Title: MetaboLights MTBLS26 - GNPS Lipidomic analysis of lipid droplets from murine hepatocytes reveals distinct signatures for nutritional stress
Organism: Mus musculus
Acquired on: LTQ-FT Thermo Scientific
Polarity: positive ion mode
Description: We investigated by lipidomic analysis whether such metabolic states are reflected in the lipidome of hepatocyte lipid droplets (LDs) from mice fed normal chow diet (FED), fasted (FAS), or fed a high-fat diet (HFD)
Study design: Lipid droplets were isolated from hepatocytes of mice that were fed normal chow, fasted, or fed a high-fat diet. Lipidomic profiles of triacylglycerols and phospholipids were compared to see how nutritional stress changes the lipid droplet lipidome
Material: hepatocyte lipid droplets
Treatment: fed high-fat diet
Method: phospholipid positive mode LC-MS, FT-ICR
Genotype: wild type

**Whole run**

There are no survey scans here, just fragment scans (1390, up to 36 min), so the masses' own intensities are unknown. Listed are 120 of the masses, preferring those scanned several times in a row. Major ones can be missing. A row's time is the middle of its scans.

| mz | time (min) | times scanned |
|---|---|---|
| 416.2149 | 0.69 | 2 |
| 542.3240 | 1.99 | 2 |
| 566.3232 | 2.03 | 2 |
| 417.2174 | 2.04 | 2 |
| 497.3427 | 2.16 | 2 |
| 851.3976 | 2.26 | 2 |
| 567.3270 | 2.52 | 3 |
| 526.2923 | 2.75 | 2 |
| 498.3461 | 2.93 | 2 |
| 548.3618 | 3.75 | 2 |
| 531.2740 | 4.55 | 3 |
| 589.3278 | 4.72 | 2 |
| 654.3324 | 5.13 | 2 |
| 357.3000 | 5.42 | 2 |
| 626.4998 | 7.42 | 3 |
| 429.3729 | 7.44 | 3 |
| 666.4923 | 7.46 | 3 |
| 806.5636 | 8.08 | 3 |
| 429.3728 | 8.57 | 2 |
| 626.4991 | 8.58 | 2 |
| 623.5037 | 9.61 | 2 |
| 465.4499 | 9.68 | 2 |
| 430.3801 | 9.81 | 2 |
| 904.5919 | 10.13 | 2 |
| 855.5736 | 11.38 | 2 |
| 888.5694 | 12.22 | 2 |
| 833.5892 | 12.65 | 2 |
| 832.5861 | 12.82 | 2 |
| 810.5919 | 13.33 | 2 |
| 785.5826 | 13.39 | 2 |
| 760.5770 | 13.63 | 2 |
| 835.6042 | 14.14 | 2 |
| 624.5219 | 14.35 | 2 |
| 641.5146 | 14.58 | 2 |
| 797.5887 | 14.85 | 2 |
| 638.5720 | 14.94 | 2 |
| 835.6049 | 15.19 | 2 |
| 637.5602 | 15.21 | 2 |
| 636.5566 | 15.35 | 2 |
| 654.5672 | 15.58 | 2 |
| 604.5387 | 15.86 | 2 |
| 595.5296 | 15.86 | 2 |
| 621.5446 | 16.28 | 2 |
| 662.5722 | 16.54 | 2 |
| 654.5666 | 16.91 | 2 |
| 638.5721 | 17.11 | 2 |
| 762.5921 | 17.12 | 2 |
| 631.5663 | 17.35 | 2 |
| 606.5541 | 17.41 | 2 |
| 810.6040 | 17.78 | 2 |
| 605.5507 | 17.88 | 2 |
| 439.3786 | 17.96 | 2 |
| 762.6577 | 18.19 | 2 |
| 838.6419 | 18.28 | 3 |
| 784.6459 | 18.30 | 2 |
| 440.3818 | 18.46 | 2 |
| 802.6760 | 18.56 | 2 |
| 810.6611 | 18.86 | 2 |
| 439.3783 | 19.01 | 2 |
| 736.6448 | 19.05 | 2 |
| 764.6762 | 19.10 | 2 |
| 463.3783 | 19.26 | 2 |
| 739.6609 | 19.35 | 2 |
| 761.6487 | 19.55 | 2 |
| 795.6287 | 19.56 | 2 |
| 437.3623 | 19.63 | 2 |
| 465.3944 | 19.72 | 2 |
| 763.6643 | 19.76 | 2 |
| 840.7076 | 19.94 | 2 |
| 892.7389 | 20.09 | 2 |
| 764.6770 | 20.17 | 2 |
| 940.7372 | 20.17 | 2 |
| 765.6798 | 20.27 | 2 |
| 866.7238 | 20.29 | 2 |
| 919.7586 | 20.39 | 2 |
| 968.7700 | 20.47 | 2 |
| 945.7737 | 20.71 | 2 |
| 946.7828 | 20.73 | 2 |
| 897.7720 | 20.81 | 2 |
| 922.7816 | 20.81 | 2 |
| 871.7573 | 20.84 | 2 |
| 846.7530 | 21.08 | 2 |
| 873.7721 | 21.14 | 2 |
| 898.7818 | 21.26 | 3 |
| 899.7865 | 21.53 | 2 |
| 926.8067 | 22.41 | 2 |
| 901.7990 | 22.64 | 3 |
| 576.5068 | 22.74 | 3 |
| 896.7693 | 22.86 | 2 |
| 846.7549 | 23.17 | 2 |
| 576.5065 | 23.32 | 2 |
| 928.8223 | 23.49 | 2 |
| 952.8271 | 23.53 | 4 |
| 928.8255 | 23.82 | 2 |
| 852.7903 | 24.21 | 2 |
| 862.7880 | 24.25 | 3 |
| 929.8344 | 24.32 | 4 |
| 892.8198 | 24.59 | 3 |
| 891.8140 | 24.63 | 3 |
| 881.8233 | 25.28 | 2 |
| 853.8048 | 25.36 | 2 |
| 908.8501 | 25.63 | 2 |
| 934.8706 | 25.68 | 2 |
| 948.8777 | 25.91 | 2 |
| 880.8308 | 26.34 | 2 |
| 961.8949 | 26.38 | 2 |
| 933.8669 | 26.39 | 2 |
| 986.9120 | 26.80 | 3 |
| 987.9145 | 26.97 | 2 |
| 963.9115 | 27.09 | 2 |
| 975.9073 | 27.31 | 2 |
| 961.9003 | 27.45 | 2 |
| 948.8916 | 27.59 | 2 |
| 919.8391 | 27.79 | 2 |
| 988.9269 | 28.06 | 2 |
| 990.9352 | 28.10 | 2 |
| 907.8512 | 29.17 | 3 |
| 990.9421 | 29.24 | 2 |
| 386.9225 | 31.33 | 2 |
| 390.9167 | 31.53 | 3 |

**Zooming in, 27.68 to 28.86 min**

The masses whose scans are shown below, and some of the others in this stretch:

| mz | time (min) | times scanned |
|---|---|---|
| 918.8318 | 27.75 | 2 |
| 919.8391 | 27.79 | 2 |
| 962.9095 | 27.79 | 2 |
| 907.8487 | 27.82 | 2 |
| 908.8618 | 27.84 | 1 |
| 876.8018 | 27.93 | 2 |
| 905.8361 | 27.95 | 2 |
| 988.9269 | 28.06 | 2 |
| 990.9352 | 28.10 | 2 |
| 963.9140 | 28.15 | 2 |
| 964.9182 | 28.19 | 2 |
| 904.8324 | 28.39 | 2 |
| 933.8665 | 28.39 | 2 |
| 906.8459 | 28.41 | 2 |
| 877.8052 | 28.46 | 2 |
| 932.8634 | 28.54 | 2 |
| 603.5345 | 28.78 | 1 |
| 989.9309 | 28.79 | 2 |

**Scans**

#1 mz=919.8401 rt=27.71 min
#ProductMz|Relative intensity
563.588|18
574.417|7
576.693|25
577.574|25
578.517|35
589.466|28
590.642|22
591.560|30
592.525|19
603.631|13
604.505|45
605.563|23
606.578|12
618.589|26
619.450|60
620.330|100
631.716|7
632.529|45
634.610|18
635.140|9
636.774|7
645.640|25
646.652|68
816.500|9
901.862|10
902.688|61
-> Tentative composition C57H111N2O6+. Another ion of the same compound would help confirm this.
Assigned peaks:
- 646.652 C43H84NO2+
- 634.610 C41H80NO3+
- 631.716 C45H91+
- 606.578 C39H76NO3+
- 605.563 C38H73N2O3+
- 592.525 C37H70NO4+
- 578.517 C36H68NO4+
- 563.588 C37H75N2O+

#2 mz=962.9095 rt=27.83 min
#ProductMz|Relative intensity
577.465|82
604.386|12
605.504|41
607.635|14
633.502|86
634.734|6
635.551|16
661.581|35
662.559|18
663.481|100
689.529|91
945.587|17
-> Tentative composition C61H120NO6+. Much of the strong signal is not assigned to this ion.

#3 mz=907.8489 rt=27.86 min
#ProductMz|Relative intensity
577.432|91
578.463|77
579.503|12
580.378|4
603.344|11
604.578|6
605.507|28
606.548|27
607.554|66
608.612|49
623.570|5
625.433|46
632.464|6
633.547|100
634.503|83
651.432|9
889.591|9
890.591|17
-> Tentative composition C57H112NO6+. What was isolated is the M+1 isotope of that ion.

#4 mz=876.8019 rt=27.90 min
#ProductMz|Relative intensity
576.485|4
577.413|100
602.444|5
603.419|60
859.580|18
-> Tentative composition C55H106NO6+. Much of the strong signal is not assigned to this ion.

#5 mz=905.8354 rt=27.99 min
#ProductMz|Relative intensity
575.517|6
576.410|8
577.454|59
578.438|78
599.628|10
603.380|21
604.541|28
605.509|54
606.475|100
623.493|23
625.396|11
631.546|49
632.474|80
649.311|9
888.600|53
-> Tentative composition C57H110NO6+. What was isolated is the M+1 isotope of that ion.

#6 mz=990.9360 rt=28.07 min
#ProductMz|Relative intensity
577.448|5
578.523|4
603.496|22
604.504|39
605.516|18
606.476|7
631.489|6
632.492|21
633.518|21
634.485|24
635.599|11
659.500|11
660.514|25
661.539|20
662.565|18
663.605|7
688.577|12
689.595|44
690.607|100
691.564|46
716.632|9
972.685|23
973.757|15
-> Tentative composition C63H122NO6+. What was isolated is the M+2 isotope of that ion.

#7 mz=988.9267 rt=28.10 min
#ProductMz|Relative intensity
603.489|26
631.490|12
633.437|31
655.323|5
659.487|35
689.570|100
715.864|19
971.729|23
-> Tentative composition C63H122NO6+. Much of the strong signal is not assigned to this ion.

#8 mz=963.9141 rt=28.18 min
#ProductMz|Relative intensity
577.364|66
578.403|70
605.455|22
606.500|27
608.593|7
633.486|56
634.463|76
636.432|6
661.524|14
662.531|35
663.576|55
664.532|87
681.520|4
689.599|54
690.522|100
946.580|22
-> Tentative composition C61H120NO6+. What was isolated is the M+1 isotope of that ion.

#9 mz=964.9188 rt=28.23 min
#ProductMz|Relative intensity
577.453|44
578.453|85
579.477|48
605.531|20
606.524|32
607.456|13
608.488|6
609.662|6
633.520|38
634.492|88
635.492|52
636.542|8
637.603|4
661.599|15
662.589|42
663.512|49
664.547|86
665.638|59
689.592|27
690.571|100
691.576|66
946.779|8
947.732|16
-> Tentative composition C61H120NO6+. What was isolated is the M+2 isotope of that ion.

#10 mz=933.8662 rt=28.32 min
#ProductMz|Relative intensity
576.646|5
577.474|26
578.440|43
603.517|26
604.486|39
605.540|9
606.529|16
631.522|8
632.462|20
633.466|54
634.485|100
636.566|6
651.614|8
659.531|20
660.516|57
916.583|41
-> Tentative composition C59H114NO6+. What was isolated is the M+1 isotope of that ion.

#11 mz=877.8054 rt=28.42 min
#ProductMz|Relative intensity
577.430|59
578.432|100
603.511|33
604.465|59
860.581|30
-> Tentative composition C55H106NO6+. What was isolated is the M+1 isotope of that ion.

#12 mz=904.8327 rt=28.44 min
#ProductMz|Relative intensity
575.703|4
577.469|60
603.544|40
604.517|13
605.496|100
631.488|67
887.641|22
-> Tentative composition C57H110NO6+.

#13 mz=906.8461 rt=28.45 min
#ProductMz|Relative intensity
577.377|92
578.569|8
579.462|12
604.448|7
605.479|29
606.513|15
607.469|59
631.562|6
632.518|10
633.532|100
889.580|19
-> Tentative composition C57H112NO6+. A better scan would help confirm this. Much of the strong signal is not assigned to this ion.

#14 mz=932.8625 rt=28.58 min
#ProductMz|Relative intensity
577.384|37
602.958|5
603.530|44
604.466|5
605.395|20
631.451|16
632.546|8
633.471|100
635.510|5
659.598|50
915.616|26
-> Ion formula C59H114NO6+; adduct and structure open. Much of the strong signal is not assigned to this ion.

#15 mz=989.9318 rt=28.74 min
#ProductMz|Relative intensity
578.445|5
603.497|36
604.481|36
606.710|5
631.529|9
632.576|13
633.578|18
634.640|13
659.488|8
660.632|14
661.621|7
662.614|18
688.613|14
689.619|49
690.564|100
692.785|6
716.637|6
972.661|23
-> Tentative composition C63H122NO6+. What was isolated is the M+1 isotope of that ion.

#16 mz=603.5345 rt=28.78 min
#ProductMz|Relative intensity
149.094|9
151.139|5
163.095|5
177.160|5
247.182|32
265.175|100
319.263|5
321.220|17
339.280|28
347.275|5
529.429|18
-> Tentative composition C39H71O4+. Much of the strong signal is not assigned to this ion.

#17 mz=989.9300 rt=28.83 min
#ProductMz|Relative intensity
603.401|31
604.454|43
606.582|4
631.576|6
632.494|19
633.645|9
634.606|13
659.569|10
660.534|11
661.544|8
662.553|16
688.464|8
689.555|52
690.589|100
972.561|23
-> Tentative composition C63H122NO6+. What was isolated is the M+1 isotope of that ion.

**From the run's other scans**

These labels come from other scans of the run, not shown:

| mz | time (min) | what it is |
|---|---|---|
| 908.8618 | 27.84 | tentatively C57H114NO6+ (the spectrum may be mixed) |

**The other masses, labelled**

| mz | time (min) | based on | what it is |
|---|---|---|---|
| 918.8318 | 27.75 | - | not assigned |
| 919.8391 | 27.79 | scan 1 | tentatively C57H111N2O6+ |
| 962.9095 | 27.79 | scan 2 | tentatively C61H120NO6+ (the spectrum may be mixed) |
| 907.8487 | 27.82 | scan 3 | perhaps an isotope peak of C57H112NO6+ |
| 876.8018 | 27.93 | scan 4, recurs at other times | tentatively C55H106NO6+ (the spectrum may be mixed) (perhaps background, or a peak's tail) |
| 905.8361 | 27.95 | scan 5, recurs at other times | perhaps an isotope peak of C57H110NO6+ (perhaps background, or a peak's tail) |
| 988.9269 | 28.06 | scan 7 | tentatively C63H122NO6+ (the spectrum may be mixed) |
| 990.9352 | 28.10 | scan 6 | perhaps an isotope peak of C63H122NO6+ |
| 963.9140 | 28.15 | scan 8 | perhaps an isotope peak of C61H120NO6+ |
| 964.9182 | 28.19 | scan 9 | perhaps an isotope peak of C61H120NO6+ |
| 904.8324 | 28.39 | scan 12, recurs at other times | tentatively C57H110NO6+ (perhaps background, or a peak's tail) |
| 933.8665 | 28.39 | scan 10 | perhaps an isotope peak of C59H114NO6+ |
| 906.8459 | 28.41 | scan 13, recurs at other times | tentatively C57H112NO6+ (the spectrum may be mixed) (perhaps background, or a peak's tail) |
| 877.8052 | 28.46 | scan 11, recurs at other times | perhaps an isotope peak of C55H106NO6+ (perhaps background, or a peak's tail) |
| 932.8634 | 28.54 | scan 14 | probably C59H114NO6+ (the spectrum may be mixed) |
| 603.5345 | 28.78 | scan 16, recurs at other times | tentatively C39H71O4+ (the spectrum may be mixed) (perhaps background, or a peak's tail) |
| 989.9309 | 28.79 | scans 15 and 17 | perhaps an isotope peak of C63H122NO6+ |